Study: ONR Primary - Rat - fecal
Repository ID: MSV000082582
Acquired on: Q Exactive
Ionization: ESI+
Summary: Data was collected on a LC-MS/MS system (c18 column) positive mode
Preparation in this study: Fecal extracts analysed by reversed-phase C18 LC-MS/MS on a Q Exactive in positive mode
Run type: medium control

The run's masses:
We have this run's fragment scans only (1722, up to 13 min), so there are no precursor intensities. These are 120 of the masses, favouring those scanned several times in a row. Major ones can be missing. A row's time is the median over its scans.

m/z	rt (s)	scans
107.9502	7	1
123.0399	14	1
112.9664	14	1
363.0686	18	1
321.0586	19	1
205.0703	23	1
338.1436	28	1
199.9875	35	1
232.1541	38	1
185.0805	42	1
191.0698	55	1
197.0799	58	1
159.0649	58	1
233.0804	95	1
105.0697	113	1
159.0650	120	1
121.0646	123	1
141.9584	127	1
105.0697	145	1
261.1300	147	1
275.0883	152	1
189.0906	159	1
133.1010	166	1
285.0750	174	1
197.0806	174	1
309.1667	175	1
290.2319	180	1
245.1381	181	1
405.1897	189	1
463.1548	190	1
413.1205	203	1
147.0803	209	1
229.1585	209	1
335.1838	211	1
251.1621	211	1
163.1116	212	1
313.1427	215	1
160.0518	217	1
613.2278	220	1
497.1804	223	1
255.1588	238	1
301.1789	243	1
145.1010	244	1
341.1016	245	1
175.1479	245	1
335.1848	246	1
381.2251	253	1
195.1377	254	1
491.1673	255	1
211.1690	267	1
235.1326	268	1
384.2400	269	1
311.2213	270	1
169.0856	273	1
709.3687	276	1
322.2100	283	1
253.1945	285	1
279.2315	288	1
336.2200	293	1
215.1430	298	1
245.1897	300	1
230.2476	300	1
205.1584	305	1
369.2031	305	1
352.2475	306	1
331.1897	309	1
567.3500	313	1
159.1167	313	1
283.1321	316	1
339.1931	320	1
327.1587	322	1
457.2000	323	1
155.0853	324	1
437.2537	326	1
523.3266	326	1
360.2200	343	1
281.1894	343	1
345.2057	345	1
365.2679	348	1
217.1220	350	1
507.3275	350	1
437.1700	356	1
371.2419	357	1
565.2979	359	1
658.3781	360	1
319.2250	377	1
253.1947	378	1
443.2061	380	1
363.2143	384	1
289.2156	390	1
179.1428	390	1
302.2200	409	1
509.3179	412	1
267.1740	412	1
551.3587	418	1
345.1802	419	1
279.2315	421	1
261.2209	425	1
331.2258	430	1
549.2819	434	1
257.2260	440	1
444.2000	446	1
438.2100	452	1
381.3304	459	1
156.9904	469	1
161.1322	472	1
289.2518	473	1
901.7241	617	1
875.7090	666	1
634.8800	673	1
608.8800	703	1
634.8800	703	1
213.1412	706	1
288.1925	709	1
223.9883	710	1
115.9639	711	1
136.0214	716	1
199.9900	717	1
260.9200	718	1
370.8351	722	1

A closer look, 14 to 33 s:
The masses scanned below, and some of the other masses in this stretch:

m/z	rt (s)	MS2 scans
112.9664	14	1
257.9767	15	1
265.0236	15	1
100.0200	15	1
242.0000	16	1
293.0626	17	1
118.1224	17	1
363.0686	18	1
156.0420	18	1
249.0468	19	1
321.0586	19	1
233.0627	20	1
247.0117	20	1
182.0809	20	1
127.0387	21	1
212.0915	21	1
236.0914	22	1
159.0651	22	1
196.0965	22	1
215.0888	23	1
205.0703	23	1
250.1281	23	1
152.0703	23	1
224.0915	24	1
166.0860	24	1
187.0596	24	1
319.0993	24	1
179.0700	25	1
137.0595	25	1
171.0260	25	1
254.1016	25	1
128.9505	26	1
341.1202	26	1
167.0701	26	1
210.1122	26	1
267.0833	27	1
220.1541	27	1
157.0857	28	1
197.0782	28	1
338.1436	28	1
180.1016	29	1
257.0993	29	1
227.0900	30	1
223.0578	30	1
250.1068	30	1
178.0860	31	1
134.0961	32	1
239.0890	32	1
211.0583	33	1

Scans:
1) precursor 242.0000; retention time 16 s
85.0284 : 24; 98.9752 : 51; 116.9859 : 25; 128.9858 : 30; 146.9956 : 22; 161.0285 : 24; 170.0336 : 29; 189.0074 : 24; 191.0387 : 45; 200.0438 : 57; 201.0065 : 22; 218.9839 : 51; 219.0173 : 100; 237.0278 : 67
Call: Reads as calcium adduct ion (CaC11H5N3Na+). (p = 0.61)

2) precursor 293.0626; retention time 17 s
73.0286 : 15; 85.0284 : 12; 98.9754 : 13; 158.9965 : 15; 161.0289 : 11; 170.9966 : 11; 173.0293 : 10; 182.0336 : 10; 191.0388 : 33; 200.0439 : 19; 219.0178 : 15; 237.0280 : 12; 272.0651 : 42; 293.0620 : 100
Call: Likely metal adduct ion. (p = 0.60)

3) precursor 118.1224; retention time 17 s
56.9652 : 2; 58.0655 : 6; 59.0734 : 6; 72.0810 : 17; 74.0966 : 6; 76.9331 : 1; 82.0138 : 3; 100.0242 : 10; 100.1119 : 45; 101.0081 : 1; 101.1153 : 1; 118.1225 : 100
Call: Precursor loses H2O to 100.1119, C2H6O to 72.0810. Likely N,N-Diethylethanolamine, CCN(CC)CCO (C6H15NO, [M+H]+). (p = 0.87). Likely class: Organonitrogen compounds.
Chance of each structure for C6H15NO [M+H]+: 0.87 N,N-Diethylethanolamine, CCN(CC)CCO; 0.13 something else

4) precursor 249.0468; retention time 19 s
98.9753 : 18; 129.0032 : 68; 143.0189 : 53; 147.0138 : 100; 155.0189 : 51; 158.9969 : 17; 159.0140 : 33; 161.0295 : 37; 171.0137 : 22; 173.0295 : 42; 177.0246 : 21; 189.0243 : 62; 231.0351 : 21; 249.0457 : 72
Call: No formula scored well. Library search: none.

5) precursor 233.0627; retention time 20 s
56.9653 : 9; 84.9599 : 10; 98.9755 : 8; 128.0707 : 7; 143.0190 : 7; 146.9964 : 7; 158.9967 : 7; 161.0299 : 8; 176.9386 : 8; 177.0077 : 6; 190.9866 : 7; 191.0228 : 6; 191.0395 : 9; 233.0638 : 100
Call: Fragments with one fitting formula: 128.0707 C6H10NO2+. No formula scored well. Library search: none.

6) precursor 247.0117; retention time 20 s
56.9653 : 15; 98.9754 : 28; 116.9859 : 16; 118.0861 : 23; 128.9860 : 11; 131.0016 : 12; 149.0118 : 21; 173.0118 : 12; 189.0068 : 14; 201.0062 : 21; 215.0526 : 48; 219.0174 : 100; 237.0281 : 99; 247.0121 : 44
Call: Reads as calcium adduct ion (CaC7H11O7+). (p = 0.86)

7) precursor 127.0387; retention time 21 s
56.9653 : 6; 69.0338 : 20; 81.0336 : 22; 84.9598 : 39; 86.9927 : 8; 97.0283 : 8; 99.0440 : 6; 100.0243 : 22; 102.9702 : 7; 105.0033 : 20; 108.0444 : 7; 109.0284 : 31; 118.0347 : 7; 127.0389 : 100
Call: Precursor loses H2O to 109.0284, CO to 99.0440, CH2O to 97.0283, CH2O2 to 81.0336. Fragments with one fitting formula: 109.0284 C6H5O2+, 99.0440 C5H7O2+, 97.0283 C5H5O2+, 81.0336 C5H5O+, 69.0338 C4H5O+. No formula scored well. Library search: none.

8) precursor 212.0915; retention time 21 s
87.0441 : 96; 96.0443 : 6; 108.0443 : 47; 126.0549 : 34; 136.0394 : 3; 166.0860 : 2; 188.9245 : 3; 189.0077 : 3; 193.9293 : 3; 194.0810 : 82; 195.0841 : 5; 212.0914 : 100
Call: Composition C10H14NO4+; not identified further. (p = 0.99).
Chance of each structure for C10H13NO4 [M+H]+: 0.16 4-[2-formyl-5-(hydroxymethyl)pyrrol-1-yl]butanoic acid, O=Cc1ccc(CO)n1CCCC(=O)O; 0.08 4-[5-hydroxy-2-(hydroxymethyl)pyridin-1-ium-1-yl]butanoate, O=C([O-])CCC[n+]1cc(O)ccc1CO; 0.03 4-(3-hydroxy-2-methyl-4-oxo-1-pyridinyl)butanoic acid, Cc1c(O)c(=O)ccn1CCCC(=O)O; 0.73 something else

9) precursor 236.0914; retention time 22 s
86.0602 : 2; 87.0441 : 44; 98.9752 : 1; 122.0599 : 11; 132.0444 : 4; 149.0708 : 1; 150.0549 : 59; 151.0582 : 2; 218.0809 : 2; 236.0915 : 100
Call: Composition C12H14NO4+; not identified further. (p = 1.00)

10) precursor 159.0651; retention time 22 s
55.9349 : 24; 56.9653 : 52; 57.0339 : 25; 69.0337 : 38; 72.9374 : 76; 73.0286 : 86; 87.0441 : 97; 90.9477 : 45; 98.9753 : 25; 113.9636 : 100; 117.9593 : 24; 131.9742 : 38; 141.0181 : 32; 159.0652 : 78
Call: Best ion formula, uncertain: C7H11O4+. Much of the strong signal is not assigned to this ion.

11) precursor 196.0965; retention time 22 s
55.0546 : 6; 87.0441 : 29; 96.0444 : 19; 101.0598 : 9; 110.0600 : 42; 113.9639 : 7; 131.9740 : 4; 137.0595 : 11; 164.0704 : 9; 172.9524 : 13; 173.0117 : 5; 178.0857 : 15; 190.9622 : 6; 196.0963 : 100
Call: Likely formula C10H13NO3 ([M+H]+, ion C10H14NO3+). (p = 0.84)

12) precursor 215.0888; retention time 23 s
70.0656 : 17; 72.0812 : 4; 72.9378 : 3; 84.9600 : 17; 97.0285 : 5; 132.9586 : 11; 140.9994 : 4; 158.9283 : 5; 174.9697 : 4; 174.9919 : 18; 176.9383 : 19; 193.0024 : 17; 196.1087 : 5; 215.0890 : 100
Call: Fragments with one fitting formula: 72.0812 C4H10N+. No formula scored well. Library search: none.

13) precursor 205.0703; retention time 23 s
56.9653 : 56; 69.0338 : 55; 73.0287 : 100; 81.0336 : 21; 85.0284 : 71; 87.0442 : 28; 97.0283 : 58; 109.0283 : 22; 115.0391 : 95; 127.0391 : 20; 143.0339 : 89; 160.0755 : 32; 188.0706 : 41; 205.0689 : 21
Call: Composition C8H13O6+; not identified further. (p = 0.99)

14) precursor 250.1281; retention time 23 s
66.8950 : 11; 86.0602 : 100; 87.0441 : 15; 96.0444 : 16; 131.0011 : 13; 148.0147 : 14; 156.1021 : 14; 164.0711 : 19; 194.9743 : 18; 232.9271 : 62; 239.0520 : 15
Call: Best ion formula, uncertain: C10H20NO6+. (p = 0.78).
Chance of each structure for C10H19NO6 [M+H]+: 0.14 2-[2-[2-(2-acetamidoethoxy)ethoxy]ethoxy]acetic acid, CC(=O)NCCOCCOCCOCC(=O)O; 0.03 N-[2-(3,4,5-trihydroxy-6-methyloxan-2-yl)oxyethyl]acetamide, CC(=O)NCCOC1OC(C)C(O)C(O)C1O; 0.83 something else

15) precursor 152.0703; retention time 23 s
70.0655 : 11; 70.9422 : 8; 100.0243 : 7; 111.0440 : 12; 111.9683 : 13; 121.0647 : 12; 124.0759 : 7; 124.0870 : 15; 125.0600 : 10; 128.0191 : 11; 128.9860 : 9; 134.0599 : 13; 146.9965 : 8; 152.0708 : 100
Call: Precursor loses H2O to 134.0599, HCN to 125.0600, CO to 124.0759. Composition C8H10NO2+; not identified further.

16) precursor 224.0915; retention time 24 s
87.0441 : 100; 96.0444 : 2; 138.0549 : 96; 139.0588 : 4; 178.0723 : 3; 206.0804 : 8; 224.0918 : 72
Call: Likely formula C11H13NO4 ([M+H]+, ion C11H14NO4+). (p = 0.86)

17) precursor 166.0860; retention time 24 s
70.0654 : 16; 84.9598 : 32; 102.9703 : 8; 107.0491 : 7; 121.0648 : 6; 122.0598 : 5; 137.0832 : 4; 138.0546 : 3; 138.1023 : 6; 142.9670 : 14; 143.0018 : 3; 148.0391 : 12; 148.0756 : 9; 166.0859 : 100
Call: Precursor loses H2O to 148.0756, C2H4 to 138.0546, CH3NO to 121.0648. Composition C9H12NO2+; not identified further.

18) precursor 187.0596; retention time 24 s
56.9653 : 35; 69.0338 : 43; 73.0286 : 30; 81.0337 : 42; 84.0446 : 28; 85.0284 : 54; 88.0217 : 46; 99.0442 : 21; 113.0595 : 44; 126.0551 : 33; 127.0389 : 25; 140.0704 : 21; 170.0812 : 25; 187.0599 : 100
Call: Precursor loses C2H4O2 to 127.0389, C2H2O3 to 113.0595. Fragments with one fitting formula: 126.0551 C6H8NO2+, 113.0595 C6H9O2+, 85.0284 C4H5O2+, 81.0337 C5H5O+, 69.0338 C4H5O+. No formula scored well. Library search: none.

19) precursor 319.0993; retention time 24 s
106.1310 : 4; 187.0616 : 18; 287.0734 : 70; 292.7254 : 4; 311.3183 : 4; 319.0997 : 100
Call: Precursor loses CH4O to 287.0734. Best ion formula, uncertain: C11H20NaO9+. (p = 0.74).
Chance of each structure for C11H20O9 [M+Na]+: 0.26 COC1OC(COC2OC(CO)C(O)C2O)C(O)C1O; 0.05 COC1OC(CO)C(OC2OC(CO)C(O)C2O)C1O; 0.05 COC1OCC(O)C(O)C1OC1OCC(O)C(O)C1O; 0.05 COC1OC(CO)C(O)C1OC1OC(CO)C(O)C1O; 0.59 something else

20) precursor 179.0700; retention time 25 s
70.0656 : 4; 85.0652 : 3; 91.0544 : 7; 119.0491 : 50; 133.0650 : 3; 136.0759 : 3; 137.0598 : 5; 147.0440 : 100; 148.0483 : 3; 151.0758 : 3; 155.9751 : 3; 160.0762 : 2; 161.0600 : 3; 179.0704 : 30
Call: Composition C10H11O3+; not identified further. (p = 1.00)

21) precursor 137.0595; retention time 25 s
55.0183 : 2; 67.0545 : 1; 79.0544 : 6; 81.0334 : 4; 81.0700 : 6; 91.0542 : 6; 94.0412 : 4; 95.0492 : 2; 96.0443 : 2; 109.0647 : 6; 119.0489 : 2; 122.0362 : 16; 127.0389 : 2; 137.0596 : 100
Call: Composition C8H9O2+; not identified further. (p = 1.00)

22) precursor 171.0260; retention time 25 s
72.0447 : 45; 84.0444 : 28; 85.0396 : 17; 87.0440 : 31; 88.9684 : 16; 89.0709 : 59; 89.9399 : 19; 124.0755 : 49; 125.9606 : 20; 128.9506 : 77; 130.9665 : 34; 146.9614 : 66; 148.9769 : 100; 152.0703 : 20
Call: Fragments with one fitting formula: 87.0440 C4H7O2+. No formula scored well. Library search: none.

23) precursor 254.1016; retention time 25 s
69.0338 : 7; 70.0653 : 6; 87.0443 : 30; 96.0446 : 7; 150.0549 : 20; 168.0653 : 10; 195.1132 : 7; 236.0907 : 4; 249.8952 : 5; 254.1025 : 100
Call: Best ion formula, uncertain: C12H16NO5+. (p = 0.88)

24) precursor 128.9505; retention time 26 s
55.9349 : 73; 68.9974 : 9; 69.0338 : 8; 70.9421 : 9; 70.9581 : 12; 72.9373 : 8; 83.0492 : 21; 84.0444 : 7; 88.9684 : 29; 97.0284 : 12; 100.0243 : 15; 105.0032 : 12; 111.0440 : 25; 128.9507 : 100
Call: Reads as iron adduct ion (FeC2H3NO2+). A better scan would help confirm this. (p = 0.95)

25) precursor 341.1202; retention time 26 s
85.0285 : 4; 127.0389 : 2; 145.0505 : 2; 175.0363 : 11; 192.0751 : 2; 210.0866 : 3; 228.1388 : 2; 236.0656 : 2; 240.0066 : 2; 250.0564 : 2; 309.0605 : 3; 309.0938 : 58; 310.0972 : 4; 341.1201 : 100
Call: Precursor loses CH4O to 309.0938. Likely formula C14H22O8 ([M+Na]+, ion C14H22NaO8+). (p = 0.83)

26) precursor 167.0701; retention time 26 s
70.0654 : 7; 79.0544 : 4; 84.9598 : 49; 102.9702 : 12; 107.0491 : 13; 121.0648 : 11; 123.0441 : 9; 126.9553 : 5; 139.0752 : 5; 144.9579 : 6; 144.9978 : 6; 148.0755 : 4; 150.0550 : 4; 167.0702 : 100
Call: Precursor loses CO to 139.0752, CH2O2 to 121.0648, C2H4O2 to 107.0491. Fragments with one fitting formula: 123.0441 C7H7O2+, 121.0648 C8H9O+, 107.0491 C7H7O+, 79.0544 C6H7+. No formula scored well. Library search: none.

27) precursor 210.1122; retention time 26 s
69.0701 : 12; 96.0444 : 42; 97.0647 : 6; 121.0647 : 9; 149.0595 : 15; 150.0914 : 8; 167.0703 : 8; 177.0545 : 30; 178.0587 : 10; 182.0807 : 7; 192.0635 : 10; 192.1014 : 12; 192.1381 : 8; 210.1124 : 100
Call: Precursor loses H2O to 192.1014, C2H4 to 182.0807, C2H4O2 to 150.0914. Likely formula C11H15NO3 ([M+H]+, ion C11H16NO3+). (p = 0.80)

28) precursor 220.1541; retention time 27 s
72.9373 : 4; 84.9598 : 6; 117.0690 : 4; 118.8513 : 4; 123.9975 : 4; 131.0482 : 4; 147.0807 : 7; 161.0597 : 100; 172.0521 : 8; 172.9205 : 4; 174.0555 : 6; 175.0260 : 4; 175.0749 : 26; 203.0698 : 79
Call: Best ion formula, uncertain: C10H22NO4+. Much of the strong signal is not assigned to this ion.

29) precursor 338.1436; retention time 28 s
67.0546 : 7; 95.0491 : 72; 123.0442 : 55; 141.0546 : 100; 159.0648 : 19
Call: Likely formula C13H20O9 ([M+NH4]+, ion C13H24NO9+). (p = 0.99)

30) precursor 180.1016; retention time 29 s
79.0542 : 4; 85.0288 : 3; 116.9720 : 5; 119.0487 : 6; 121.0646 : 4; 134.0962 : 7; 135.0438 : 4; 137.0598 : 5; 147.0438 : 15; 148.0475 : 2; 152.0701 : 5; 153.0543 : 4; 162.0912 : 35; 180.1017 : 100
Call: Likely formula C10H13NO2 ([M+H]+, ion C10H14NO2+). (p = 0.91).
Chance of each structure for C10H13NO2 [M+H]+: 0.46 fusaric acid, CCCCc1ccc(C(=O)O)nc1; 0.54 something else

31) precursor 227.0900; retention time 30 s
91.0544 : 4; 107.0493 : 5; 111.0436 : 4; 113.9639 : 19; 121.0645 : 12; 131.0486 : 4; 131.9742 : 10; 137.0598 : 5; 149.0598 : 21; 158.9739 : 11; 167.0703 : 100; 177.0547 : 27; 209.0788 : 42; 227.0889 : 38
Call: Likely formula C11H14O5 ([M+H]+, ion C11H15O5+). (p = 0.94)

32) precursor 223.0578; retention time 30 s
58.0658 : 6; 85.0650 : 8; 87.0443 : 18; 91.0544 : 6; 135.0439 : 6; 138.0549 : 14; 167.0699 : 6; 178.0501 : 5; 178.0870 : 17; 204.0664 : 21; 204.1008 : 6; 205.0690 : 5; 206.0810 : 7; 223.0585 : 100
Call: Best ion formula, uncertain: C9H12NaO5+. This ion alone may not settle the call.

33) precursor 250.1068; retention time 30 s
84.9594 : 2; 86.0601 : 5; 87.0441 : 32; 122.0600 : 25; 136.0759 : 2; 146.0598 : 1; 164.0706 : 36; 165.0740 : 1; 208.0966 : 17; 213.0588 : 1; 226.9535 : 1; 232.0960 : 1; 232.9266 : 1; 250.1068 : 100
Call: Composition C13H16NO4+; not identified further. (p = 0.98)

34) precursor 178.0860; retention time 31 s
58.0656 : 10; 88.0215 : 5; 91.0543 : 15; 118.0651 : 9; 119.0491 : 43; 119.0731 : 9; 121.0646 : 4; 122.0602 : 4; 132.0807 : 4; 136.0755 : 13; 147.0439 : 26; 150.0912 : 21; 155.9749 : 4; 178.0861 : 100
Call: Composition C10H12NO2+; not identified further. (p = 1.00)

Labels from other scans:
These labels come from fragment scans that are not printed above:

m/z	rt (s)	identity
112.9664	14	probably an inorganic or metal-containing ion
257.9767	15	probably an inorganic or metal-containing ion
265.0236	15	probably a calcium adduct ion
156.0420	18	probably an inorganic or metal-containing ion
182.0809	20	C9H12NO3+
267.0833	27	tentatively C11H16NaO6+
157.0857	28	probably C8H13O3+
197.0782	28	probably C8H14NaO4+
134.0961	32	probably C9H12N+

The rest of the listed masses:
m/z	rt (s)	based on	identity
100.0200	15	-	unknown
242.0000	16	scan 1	probably a calcium adduct ion
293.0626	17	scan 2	probably a metal adduct ion
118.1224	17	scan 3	likely N,N-Diethylethanolamine, C6H15NO [M+H]+, usually a lab contaminant
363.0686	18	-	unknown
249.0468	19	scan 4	unknown
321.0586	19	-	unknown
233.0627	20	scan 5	unknown
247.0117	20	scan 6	probably a calcium adduct ion
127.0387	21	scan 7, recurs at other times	unknown (perhaps background, or a peak's tail)
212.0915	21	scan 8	C10H14NO4+
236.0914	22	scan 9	C12H14NO4+
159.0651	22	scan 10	tentatively C7H11O4+ (the spectrum may be mixed)
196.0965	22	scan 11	probably C10H13NO3 [M+H]+
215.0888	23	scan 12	unknown
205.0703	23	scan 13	C8H13O6+
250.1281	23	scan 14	tentatively C10H20NO6+
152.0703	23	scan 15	probably C8H10NO2+
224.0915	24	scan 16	probably C11H13NO4 [M+H]+
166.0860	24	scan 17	probably C9H12NO2+
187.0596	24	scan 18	unknown
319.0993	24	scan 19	tentatively C11H20NaO9+
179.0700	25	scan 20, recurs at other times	C10H11O3+ (perhaps background, or a peak's tail)
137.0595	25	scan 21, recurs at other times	C8H9O2+ (perhaps background, or a peak's tail)
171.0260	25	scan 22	unknown
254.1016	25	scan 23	tentatively C12H16NO5+
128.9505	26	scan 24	probably an iron adduct ion
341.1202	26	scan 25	probably C14H22O8 [M+Na]+
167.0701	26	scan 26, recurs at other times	unknown (perhaps background, or a peak's tail)
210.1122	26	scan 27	probably C11H15NO3 [M+H]+
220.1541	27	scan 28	tentatively C10H22NO4+ (the spectrum may be mixed)
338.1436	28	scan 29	probably C13H20O9 [M+NH4]+
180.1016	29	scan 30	probably C10H13NO2 [M+H]+
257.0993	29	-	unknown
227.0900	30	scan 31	probably C11H14O5 [M+H]+
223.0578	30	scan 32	tentatively C9H12NaO5+
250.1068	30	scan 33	C13H16NO4+
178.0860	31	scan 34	C10H12NO2+
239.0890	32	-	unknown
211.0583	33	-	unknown